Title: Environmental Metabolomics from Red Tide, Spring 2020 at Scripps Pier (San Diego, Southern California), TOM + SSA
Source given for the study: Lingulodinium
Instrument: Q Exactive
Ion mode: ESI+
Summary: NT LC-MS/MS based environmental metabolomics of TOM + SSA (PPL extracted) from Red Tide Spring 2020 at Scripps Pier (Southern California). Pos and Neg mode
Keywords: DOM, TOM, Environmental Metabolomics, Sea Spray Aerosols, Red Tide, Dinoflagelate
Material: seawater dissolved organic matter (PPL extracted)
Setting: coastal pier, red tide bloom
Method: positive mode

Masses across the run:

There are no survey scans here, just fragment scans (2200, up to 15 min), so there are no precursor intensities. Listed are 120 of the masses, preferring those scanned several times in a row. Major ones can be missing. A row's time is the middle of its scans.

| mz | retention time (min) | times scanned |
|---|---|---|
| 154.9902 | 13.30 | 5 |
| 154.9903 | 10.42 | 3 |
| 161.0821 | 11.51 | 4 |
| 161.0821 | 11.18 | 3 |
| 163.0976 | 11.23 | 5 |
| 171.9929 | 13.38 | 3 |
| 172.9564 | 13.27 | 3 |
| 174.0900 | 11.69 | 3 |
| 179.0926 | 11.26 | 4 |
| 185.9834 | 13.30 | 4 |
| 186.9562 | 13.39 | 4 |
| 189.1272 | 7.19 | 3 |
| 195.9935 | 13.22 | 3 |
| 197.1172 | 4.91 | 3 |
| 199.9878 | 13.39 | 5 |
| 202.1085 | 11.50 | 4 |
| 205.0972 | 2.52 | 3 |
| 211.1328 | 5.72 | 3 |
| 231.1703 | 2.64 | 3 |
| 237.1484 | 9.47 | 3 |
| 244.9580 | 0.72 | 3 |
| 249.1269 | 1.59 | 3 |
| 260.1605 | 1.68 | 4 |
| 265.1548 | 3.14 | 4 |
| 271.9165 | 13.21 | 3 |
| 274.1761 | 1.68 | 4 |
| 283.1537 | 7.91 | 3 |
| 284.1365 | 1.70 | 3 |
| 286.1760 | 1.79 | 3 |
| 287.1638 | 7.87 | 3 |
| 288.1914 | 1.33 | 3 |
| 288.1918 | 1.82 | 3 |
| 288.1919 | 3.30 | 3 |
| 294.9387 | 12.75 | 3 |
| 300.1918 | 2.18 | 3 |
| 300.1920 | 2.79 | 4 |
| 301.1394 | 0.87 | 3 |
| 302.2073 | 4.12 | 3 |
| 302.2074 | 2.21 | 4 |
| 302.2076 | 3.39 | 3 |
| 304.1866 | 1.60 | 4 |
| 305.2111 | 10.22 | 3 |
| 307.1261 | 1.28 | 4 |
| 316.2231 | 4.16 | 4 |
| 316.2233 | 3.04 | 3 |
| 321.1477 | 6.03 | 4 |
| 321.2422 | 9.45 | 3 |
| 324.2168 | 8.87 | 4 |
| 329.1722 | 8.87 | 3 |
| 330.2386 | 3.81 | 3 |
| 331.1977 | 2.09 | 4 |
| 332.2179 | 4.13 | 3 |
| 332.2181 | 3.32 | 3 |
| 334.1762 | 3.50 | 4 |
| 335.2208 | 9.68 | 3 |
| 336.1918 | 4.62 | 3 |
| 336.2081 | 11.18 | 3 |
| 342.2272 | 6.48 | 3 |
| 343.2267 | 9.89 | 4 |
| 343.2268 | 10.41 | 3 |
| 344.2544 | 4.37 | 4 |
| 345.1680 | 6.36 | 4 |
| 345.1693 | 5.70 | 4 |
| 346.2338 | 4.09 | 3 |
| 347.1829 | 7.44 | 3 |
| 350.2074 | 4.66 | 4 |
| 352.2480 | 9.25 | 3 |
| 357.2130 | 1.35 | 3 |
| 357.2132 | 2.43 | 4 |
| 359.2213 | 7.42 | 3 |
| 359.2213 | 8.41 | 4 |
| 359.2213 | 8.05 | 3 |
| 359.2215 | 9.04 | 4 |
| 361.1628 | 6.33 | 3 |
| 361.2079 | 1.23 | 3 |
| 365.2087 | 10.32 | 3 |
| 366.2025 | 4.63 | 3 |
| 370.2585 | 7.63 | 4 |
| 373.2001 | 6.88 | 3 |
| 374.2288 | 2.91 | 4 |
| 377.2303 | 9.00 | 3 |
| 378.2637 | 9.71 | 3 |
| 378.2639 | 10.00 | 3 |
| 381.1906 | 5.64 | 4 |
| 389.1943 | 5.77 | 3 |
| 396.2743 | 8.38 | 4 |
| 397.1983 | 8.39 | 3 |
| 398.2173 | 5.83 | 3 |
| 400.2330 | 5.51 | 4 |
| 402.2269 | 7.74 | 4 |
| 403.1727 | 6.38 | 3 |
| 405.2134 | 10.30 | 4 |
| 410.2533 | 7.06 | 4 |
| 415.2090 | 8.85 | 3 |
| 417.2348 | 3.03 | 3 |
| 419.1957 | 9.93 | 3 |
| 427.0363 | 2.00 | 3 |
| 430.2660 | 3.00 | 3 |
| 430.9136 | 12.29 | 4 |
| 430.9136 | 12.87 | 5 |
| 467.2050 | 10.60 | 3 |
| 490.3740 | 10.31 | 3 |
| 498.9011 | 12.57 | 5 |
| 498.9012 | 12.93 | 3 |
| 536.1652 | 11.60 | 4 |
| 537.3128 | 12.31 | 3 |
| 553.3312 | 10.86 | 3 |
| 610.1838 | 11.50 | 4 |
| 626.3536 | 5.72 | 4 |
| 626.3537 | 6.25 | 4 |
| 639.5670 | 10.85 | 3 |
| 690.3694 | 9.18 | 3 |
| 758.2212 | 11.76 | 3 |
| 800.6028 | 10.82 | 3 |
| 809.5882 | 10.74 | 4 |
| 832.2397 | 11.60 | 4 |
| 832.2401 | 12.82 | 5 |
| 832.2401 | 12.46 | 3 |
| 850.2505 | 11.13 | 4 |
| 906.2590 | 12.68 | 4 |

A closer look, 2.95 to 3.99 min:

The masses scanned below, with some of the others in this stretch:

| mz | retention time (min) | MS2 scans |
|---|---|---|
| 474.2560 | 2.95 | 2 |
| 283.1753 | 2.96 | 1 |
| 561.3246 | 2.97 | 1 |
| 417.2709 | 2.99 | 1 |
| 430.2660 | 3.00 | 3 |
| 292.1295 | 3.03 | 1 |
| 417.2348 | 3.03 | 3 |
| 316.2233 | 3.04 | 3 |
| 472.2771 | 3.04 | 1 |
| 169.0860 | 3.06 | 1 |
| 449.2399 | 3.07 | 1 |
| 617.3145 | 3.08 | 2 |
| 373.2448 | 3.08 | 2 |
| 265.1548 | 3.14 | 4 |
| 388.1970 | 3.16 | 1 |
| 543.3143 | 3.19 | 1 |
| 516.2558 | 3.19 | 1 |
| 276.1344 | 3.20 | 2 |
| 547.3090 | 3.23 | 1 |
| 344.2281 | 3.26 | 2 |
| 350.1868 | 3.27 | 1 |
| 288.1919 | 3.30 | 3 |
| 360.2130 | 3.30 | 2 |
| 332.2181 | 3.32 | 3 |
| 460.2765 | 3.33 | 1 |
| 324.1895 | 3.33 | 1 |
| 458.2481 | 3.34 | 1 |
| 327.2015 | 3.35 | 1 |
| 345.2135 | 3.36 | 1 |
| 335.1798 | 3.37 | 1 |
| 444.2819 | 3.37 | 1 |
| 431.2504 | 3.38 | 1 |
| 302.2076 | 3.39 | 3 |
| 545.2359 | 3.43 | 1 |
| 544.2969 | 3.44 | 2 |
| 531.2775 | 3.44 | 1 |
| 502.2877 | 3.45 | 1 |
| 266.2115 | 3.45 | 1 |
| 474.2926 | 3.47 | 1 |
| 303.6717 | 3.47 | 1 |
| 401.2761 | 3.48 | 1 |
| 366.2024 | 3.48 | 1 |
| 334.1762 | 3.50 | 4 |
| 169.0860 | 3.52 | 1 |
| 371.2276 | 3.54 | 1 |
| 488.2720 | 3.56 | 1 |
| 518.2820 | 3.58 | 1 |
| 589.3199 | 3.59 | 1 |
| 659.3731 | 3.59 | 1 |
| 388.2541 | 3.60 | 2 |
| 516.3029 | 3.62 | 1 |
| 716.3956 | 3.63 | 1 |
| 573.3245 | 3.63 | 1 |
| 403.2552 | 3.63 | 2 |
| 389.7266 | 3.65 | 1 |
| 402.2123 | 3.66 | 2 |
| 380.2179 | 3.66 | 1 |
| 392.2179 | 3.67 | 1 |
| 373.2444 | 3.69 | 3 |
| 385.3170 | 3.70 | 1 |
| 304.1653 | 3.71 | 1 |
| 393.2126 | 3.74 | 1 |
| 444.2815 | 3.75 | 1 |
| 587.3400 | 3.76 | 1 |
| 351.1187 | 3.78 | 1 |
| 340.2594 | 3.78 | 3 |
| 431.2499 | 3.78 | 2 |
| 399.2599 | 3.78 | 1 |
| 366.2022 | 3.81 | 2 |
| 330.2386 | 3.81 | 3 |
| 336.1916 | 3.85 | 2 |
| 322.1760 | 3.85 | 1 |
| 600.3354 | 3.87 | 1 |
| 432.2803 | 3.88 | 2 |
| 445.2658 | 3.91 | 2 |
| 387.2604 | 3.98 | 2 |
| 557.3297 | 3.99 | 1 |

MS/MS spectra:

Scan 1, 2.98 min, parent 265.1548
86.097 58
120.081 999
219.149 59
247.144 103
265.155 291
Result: [M+H]+ of C14H20N2O3; probably Phenylalanylvaline, CC(C)C(NC(=O)C(N)Cc1ccccc1)C(=O)O or a near isomer. (p = 0.80). Likely class: Carboxylic acids and derivatives.
Peak assignments:
86.097: C5H12N+
120.081: C8H10N+
219.149: C13H19N2O+ (CH2O2 lost)
247.144: C14H19N2O2+ (H2O lost)
265.155: precursor

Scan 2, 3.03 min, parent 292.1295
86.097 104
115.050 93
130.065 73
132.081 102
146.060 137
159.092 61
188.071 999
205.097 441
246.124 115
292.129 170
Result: [M+H]+ of C14H17N3O4; probably NC(CO)C(=O)NC(Cc1c[nH]c2ccccc12)C(=O)O or a near isomer. (p = 0.72).
Peak assignments:
86.097: C5H12N+
115.050: C4H7N2O2+
130.065: C9H8N+
132.081: C9H10N+
146.060: C9H8NO+
159.092: C10H11N2+
188.071: C11H10NO2+
205.097: C11H13N2O2+ (C3H5NO2 lost)
246.124: C13H16N3O2+ (CH2O2 lost)
292.129: precursor

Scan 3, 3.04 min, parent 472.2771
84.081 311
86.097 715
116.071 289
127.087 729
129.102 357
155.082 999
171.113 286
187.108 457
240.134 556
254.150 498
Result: Ion C21H38N5O7+, likely [M+H]+ of C21H37N5O7; structure open. A better scan would help confirm this. (p = 0.85).
Peak assignments:
84.081: C5H10N+
86.097: C5H12N+
116.071: C5H10NO2+
127.087: C6H11N2O+
129.102: C6H13N2O+
155.082: C7H11N2O2+
171.113: C8H15N2O2+
187.108: C8H15N2O3+
240.134: C11H18N3O3+
254.150: C12H20N3O3+

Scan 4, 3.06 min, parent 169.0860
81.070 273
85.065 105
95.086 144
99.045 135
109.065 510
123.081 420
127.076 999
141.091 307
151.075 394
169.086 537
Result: Ion C9H13O3+, likely [M+H]+ of C9H12O3; structure open. A better scan would help confirm this. (p = 0.83).
Peak assignments:
81.070: C6H9+ (C3H4O3 lost)
85.065: C5H9O+ (C4H4O2 lost)
95.086: C7H11+ (C2H2O3 lost)
99.045: C5H7O2+ (C4H6O lost)
109.065: C7H9O+ (C2H4O2 lost)
123.081: C8H11O+ (CH2O2 lost)
127.076: C7H11O2+ (C2H2O lost)
141.091: C8H13O2+ (CO lost)
151.075: C9H11O2+ (H2O lost)
169.086: precursor
Ranked candidates for C9H12O3 [M+H]+:
3-methyl-4,7-dioxooct-2-enal, CC(=O)CCC(=O)C(C)=CC=O (5%)
3-acetyl-4-methylhex-3-ene-2,5-dione, CC(=O)C(C)=C(C(C)=O)C(C)=O (4%)
4-acetylhept-3-ene-2,6-dione, CC(=O)C=C(CC(C)=O)C(C)=O (3%)
CC(=O)C1=C(C)OC2OCCC12 (3%)
none of these (85%)

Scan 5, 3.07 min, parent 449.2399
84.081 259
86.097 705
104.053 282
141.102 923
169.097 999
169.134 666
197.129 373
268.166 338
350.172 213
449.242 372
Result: Ion C22H33N4O6+, likely [M+H]+ of C22H32N4O6; structure open. A better scan would help confirm this. (p = 0.80).
Peak assignments:
84.081: C5H10N+
86.097: C5H12N+
141.102: C7H13N2O+
169.097: C8H13N2O2+
169.134: C9H17N2O+
197.129: C10H17N2O2+
268.166: C13H22N3O3+
350.172: C17H24N3O5+ (C5H9NO lost)
449.242: precursor
Ranked candidates for C22H32N4O6 [M+H]+:
CC(C)C(N)C(=O)NC(Cc1ccccc1)C(=O)N1CCCC1C(=O)NC(CO)C(=O)O (in silico) (12%)
none of these (88%)

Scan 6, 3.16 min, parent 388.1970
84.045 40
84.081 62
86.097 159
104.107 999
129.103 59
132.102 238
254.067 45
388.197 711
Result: By mass alone: 132.102 C6H14NO2+, 129.103 C6H13N2O+, 104.107 C5H14NO+. Tentative formulas, best first: C18H30NO8+ 0.31. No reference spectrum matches.

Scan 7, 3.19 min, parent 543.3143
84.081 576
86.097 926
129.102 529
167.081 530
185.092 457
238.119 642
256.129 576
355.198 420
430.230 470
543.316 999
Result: Ion formula probably C24H43N6O8+. This ion alone may not settle the call. (p = 0.50).
Peak assignments:
84.081: C5H10N+
86.097: C5H12N+
129.102: C6H13N2O+
167.081: C8H11N2O2+
185.092: C8H13N2O3+
238.119: C11H16N3O3+
256.129: C11H18N3O4+
355.198: C16H27N4O5+
430.230: C18H32N5O7+
543.316: precursor

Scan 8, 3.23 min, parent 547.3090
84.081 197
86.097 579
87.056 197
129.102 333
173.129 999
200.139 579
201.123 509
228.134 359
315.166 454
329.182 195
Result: By mass alone: 173.129 C8H17N2O2+, 129.102 C6H13N2O+, 87.056 C3H7N2O+. No formula scored well. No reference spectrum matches.

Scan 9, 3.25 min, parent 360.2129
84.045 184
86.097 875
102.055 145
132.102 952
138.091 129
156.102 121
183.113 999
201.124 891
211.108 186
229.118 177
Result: [M+H]+ of C16H29N3O6; a weak lead is Glu-Val-Leu, CC(C)CC(NC(=O)C(NC(=O)C(N)CCC(=O)O)C(C)C)C(=O)O or something close to it. (p = 0.52).
Peak assignments:
84.045: C4H6NO+
86.097: C5H12N+
102.055: C4H8NO2+
132.102: C6H14NO2+
138.091: C8H12NO+
156.102: C8H14NO2+
183.113: C9H15N2O2+
201.124: C9H17N2O3+
211.108: C10H15N2O3+
229.118: C10H17N2O4+
Ranked candidates for C16H29N3O6 [M+H]+:
Glu-Val-Leu, CC(C)CC(NC(=O)C(NC(=O)C(N)CCC(=O)O)C(C)C)C(=O)O (36%)
Glu-Val-Ile, CCC(C)C(NC(=O)C(NC(=O)C(N)CCC(=O)O)C(C)C)C(=O)O (5%)
none of these (59%)

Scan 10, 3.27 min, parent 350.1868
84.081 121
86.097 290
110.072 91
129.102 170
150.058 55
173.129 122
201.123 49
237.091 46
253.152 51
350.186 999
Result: By mass alone: 173.129 C8H17N2O2+, 129.102 C6H13N2O+, 110.072 C5H8N3+. No formula scored well. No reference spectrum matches.

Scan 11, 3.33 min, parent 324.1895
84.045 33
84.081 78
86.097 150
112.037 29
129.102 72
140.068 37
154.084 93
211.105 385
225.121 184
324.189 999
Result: Ion C14H27N3NaO4+, likely [M+Na]+ of C14H27N3O4; structure open. (p = 0.85).
Peak assignments:
84.045: C4H6NO+
84.081: C5H10N+
86.097: C5H12N+
112.037: C3H7NNaO2+
129.102: C6H13N2O+
140.068: C5H11NNaO2+
154.084: C6H13NNaO2+
211.105: C8H16N2NaO3+
225.121: C9H18N2NaO3+ (C5H9NO lost)
324.189: precursor

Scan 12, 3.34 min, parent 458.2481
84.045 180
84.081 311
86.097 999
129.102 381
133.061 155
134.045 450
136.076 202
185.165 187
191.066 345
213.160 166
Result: By mass alone: 136.076 C8H10NO+, 129.102 C6H13N2O+. No formula scored well. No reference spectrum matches.

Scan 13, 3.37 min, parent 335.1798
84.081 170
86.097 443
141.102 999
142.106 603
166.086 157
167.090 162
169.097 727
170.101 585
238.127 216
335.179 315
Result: [M+H]+ of C17H23N3O4; a weak lead is Pro-Ala-Phe, CC(NC(=O)C1CCCN1)C(=O)NC(Cc1ccccc1)C(=O)O or something close to it. What was isolated is the M+1 isotope of that ion. (p = 0.62)

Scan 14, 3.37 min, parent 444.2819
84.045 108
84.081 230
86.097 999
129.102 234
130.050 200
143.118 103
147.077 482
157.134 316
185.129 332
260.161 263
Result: Ion formula probably C20H38N5O6+. (p = 0.61).
Peak assignments:
84.045: C4H6NO+
84.081: C5H10N+
86.097: C5H12N+
129.102: C6H13N2O+
130.050: C5H8NO3+
143.118: C7H15N2O+
147.077: C5H11N2O3+
157.134: C8H17N2O+
185.129: C9H17N2O2+
260.161: C11H22N3O4+

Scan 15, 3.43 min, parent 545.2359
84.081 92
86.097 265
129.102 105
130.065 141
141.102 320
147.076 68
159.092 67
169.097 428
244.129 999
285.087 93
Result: By mass alone: 169.097 C8H13N2O2+, 159.092 C10H11N2+, 147.076 C5H11N2O3+, 141.102 C7H13N2O+, 130.065 C9H8N+, 129.102 C6H13N2O+, 86.097 C5H12N+. No formula scored well. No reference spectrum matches.

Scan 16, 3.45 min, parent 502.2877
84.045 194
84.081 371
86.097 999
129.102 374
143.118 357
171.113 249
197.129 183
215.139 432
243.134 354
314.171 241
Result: Ion formula probably C22H40N5O8+. (p = 0.62).
Peak assignments:
84.045: C4H6NO+
84.081: C5H10N+
86.097: C5H12N+
129.102: C6H13N2O+
143.118: C7H15N2O+
171.113: C8H15N2O2+
197.129: C10H17N2O2+
215.139: C10H19N2O3+
243.134: C11H19N2O4+
314.171: C14H24N3O5+

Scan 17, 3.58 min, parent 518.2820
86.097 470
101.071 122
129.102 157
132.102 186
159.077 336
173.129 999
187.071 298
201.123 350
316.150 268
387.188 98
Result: Ion C22H40N5O9+, likely [M+H]+ of C22H39N5O9; structure open. (p = 0.96).
Peak assignments:
86.097: C5H12N+
101.071: C4H9N2O+
129.102: C6H13N2O+
132.102: C6H14NO2+
159.077: C6H11N2O3+
173.129: C8H17N2O2+
187.071: C7H11N2O4+
201.123: C9H17N2O3+
316.150: C13H22N3O6+
387.188: C16H27N4O7+

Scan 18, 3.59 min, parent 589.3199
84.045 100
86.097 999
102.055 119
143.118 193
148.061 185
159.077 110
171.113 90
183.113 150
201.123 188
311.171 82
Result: By mass alone: 171.113 C8H15N2O2+, 159.077 C6H11N2O3+, 148.061 C5H10NO4+, 143.118 C7H15N2O+, 102.055 C4H8NO2+. No formula scored well. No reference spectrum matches.

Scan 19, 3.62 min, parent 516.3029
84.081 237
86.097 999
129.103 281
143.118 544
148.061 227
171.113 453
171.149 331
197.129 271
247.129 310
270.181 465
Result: Ion C23H42N5O8+, likely [M+H]+ of C23H41N5O8; structure open. (p = 0.94).
Peak assignments:
84.081: C5H10N+
86.097: C5H12N+
129.103: C6H13N2O+
143.118: C7H15N2O+
148.061: C5H10NO4+
171.113: C8H15N2O2+
171.149: C9H19N2O+
197.129: C10H17N2O2+
247.129: C10H19N2O5+
270.181: C13H24N3O3+

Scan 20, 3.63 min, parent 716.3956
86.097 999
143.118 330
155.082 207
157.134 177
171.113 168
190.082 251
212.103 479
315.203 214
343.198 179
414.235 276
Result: By mass alone: 171.113 C8H15N2O2+, 157.134 C8H17N2O+, 155.082 C7H11N2O2+, 143.118 C7H15N2O+. No formula scored well. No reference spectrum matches.

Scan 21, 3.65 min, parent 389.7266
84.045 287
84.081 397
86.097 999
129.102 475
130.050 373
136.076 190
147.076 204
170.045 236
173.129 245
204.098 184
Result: By mass alone: 173.129 C8H17N2O2+, 170.045 C7H8NO4+, 147.076 C5H11N2O3+, 136.076 C8H10NO+, 130.050 C5H8NO3+, 129.102 C6H13N2O+. No formula scored well. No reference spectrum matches.

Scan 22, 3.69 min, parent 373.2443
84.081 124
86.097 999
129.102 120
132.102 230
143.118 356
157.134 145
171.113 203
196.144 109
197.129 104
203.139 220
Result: Ion C17H33N4O5+, likely [M+H]+ of C17H32N4O5; structure open. (p = 0.96).
Peak assignments:
84.081: C5H10N+
86.097: C5H12N+
129.102: C6H13N2O+
132.102: C6H14NO2+
143.118: C7H15N2O+
157.134: C8H17N2O+
171.113: C8H15N2O2+
196.144: C10H18N3O+
197.129: C10H17N2O2+
203.139: C9H19N2O3+

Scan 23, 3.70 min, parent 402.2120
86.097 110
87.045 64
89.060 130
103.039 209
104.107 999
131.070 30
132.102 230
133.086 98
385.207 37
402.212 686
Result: The ion is best explained as C19H32NO8+.
Peak assignments:
87.045: C4H7O2+
89.060: C4H9O2+
103.039: C4H7O3+
133.086: C6H13O3+
402.212: precursor

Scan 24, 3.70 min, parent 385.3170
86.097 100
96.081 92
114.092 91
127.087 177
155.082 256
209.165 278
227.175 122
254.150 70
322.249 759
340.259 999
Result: Neutral losses: C2H7N to 340.259. By mass alone: 155.082 C7H11N2O2+, 127.087 C6H11N2O+, 114.092 C6H12NO+, 96.081 C6H10N+, 86.097 C5H12N+. Tentative formulas, best first: C20H41N4O3+ 0.43. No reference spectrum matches.

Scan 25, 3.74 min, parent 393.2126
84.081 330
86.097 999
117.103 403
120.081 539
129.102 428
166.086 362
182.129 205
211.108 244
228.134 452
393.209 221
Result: [M+H]+ of C19H28N4O5; a weak lead is Val-Gln-Phe, CC(C)C(N)C(=O)NC(CCC(N)=O)C(=O)NC(Cc1ccccc1)C(=O)O or something close to it. (p = 0.51).
Peak assignments:
84.081: C5H10N+
86.097: C5H12N+
117.103: C5H13N2O+
120.081: C8H10N+
129.102: C6H13N2O+
166.086: C9H12NO2+
182.129: C9H16N3O+
211.108: C10H15N2O3+
228.134: C10H18N3O3+
Ranked candidates for C19H28N4O5 [M+H]+:
Val-Gln-Phe, CC(C)C(N)C(=O)NC(CCC(N)=O)C(=O)NC(Cc1ccccc1)C(=O)O (37%)
none of these (63%)

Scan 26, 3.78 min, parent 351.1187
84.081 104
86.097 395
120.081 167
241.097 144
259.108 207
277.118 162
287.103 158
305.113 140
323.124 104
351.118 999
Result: The ion is C16H19N2O7+. (p = 0.94).
Peak assignments:
84.081: C5H10N+
86.097: C5H12N+
120.081: C8H10N+
241.097: C14H13N2O2+
259.108: C14H15N2O3+ (C2H4O4 lost)
277.118: C14H17N2O4+ (C2H2O3 lost)
287.103: C15H15N2O4+ (CH2O2 + H2O lost)
305.113: C15H17N2O5+ (CH2O2 lost)
323.124: C15H19N2O6+ (CO lost)
351.118: precursor

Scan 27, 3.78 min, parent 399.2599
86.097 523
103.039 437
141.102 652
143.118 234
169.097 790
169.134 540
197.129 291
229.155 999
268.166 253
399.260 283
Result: Ion C19H35N4O5+, likely [M+H]+ of C19H34N4O5; structure open. (p = 0.95).
Peak assignments:
86.097: C5H12N+
103.039: C4H7O3+
141.102: C7H13N2O+
143.118: C7H15N2O+
169.097: C8H13N2O2+
169.134: C9H17N2O+
197.129: C10H17N2O2+
229.155: C11H21N2O3+
268.166: C13H22N3O3+
399.260: precursor

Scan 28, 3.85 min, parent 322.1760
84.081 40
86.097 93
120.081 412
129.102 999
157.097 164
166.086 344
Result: Ion C16H24N3O4+, likely [M+H]+ of C16H23N3O4; structure open. (p = 1.00).
Peak assignments:
84.081: C5H10N+
86.097: C5H12N+
120.081: C8H10N+
129.102: C6H13N2O+
157.097: C7H13N2O2+
166.086: C9H12NO2+

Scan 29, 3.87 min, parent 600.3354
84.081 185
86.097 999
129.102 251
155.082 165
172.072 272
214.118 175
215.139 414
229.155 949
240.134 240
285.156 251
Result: Ion C26H46N7O9+, likely [M+H]+ of C26H45N7O9; structure open. (p = 0.80).
Peak assignments:
84.081: C5H10N+
86.097: C5H12N+
129.102: C6H13N2O+
155.082: C7H11N2O2+
172.072: C6H10N3O3+
214.118: C9H16N3O3+
215.139: C10H19N2O3+
229.155: C11H21N2O3+
240.134: C11H18N3O3+
285.156: C12H21N4O4+

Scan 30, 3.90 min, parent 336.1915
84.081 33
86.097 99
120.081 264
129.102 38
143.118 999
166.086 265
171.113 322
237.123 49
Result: Ion C17H26N3O4+, likely [M+H]+ of C17H25N3O4; structure open. (p = 1.00).
Peak assignments:
86.097: C5H12N+
120.081: C8H10N+
143.118: C7H15N2O+
166.086: C9H12NO2+
171.113: C8H15N2O2+
237.123: C12H17N2O3+ (C5H9NO lost)
Ranked candidates for C17H25N3O4 [M+H]+:
Gly-Leu-Phe, CC(C)CC(NC(=O)CN)C(=O)NC(Cc1ccccc1)C(=O)O (20%)
Leu-Gly-Phe, CC(C)CC(N)C(=O)NCC(=O)NC(Cc1ccccc1)C(=O)O (5%)
Val-Ala-Phe, CC(NC(=O)C(N)C(C)C)C(=O)NC(Cc1ccccc1)C(=O)O (4%)
none of these (71%)

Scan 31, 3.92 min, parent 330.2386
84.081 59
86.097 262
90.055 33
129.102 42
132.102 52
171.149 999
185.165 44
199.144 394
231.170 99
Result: Ion C16H32N3O4+, likely [M+H]+ of C16H31N3O4; structure open. (p = 0.99).
Peak assignments:
84.081: C5H10N+
86.097: C5H12N+
129.102: C6H13N2O+
132.102: C6H14NO2+
171.149: C9H19N2O+
185.165: C10H21N2O+
199.144: C10H19N2O2+
231.170: C11H23N2O3+ (C5H9NO lost)
Ranked candidates for C16H31N3O4 [M+H]+:
Val-Val-Ile, CCC(C)C(NC(=O)C(NC(=O)C(N)C(C)C)C(C)C)C(=O)O (25%)
Val-Val-Leu, CC(C)CC(NC(=O)C(NC(=O)C(N)C(C)C)C(C)C)C(=O)O (16%)
none of these (59%)

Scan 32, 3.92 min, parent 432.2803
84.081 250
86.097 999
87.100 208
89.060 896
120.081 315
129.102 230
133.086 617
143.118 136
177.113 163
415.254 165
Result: The ion is C18H42NO10+. (p = 1.00).
Peak assignments:
89.060: C4H9O2+
133.086: C6H13O3+
177.113: C8H17O4+
415.254: C18H39O10+ (NH3 lost)

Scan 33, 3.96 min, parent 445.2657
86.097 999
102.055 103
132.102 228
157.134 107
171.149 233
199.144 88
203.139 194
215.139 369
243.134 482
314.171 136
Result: Ion C20H37N4O7+, likely [M+H]+ of C20H36N4O7; structure open. (p = 0.95).
Peak assignments:
86.097: C5H12N+
102.055: C4H8NO2+
132.102: C6H14NO2+
157.134: C8H17N2O+
171.149: C9H19N2O+
199.144: C10H19N2O2+
203.139: C9H19N2O3+
215.139: C10H19N2O3+
243.134: C11H19N2O4+
314.171: C14H24N3O5+

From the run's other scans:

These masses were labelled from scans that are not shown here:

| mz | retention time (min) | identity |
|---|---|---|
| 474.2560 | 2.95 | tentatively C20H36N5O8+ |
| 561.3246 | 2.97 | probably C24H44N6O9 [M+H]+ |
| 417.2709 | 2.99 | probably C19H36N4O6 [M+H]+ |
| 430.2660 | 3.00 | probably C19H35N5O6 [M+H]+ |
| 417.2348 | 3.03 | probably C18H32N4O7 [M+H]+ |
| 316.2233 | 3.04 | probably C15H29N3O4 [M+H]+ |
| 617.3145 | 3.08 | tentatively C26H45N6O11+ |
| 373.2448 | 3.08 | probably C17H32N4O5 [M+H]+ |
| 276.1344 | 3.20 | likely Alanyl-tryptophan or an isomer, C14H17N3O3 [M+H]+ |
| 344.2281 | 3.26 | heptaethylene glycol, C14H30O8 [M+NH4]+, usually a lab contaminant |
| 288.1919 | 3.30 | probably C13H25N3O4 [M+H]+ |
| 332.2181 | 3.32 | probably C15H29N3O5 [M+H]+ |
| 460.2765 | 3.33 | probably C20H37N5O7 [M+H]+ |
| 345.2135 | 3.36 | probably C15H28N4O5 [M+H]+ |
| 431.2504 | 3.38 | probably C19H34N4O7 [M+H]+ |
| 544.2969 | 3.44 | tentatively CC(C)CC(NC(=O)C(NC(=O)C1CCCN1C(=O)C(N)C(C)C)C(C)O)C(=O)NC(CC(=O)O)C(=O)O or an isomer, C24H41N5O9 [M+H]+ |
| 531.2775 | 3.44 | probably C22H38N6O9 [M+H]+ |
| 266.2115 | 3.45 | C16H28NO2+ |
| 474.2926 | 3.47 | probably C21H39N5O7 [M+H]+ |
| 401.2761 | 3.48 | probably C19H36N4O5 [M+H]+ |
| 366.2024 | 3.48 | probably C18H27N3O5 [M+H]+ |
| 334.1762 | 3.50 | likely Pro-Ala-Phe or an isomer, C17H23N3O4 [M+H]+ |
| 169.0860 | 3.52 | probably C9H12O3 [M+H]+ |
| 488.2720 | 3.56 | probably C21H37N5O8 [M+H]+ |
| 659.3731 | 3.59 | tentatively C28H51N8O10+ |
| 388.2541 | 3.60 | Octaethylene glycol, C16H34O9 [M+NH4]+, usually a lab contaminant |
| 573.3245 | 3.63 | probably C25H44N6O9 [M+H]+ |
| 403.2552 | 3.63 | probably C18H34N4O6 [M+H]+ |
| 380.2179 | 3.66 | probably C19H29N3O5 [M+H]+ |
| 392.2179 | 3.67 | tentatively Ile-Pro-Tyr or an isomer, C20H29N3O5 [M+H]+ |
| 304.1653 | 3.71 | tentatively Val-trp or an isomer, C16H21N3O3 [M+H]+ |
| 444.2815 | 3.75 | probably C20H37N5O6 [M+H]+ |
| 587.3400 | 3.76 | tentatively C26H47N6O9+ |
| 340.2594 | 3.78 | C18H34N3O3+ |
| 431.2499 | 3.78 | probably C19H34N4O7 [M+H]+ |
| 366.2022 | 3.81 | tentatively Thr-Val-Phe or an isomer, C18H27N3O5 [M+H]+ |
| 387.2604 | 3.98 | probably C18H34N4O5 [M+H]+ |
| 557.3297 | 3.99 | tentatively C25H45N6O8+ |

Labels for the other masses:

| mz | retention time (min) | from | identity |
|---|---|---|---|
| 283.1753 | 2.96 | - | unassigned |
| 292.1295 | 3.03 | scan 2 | likely NC(CO)C(=O)NC(Cc1c[nH]c2ccccc12)C(=O)O or an isomer, C14H17N3O4 [M+H]+ |
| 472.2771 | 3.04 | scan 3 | probably C21H37N5O7 [M+H]+ |
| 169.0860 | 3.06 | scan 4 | probably C9H12O3 [M+H]+ |
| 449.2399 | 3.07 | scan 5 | probably C22H32N4O6 [M+H]+ |
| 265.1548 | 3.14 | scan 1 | likely Phenylalanylvaline or an isomer, C14H20N2O3 [M+H]+ |
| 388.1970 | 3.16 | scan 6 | unassigned |
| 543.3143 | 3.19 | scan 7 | tentatively C24H43N6O8+ |
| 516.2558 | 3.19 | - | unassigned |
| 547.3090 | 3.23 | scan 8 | unassigned |
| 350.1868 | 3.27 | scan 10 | unassigned |
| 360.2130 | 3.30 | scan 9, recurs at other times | tentatively Glu-Val-Leu or an isomer, C16H29N3O6 [M+H]+ (perhaps background, or a peak's tail) |
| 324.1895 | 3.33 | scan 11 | probably C14H27N3O4 [M+Na]+ |
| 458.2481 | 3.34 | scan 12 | unassigned |
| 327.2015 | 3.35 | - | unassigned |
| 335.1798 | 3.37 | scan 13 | perhaps an isotope peak of C17H24N3O4+ |
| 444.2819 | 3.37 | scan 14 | tentatively C20H38N5O6+ |
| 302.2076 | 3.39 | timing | probably [M+H]+ of the molecule that gives 324.1895 (C14H27N3O4) |
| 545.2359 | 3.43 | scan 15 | unassigned |
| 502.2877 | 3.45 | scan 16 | tentatively C22H40N5O8+ |
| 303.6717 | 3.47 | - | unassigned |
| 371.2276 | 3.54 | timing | probably [M+H]+ of the molecule that gives 388.2541 (Octaethylene glycol), usually a lab contaminant |
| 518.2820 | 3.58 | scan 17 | probably C22H39N5O9 [M+H]+ |
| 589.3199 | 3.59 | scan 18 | unassigned |
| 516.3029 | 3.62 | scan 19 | probably C23H41N5O8 [M+H]+ |
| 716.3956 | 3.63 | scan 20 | unassigned |
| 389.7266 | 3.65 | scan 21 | unassigned |
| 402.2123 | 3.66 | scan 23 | C19H32NO8+ |
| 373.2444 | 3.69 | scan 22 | probably C17H32N4O5 [M+H]+ |
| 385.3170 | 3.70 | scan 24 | unassigned |
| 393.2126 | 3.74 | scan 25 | tentatively Val-Gln-Phe or an isomer, C19H28N4O5 [M+H]+ |
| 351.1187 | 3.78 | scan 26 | C16H19N2O7+ |
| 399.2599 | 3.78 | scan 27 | probably C19H34N4O5 [M+H]+ |
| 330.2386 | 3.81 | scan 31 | probably C16H31N3O4 [M+H]+ |
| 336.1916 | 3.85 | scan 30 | probably C17H25N3O4 [M+H]+ |
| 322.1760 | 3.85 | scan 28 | probably C16H23N3O4 [M+H]+ |
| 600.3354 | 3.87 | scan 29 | probably C26H45N7O9 [M+H]+ |
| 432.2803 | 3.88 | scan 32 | C18H42NO10+ |
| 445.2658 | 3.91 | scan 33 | probably C20H36N4O7 [M+H]+ |

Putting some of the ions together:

- At 3.33 min, 2 masses probably come from one molecule, C14H27N3O4: 324.1895 [M+Na]+ and 302.2076 [M+H]+.
- At 3.60 min, 2 masses probably come from one molecule, Octaethylene glycol (C16H34O9), usually a lab contaminant: 388.2541 [M+NH4]+ and 371.2276 [M+H]+.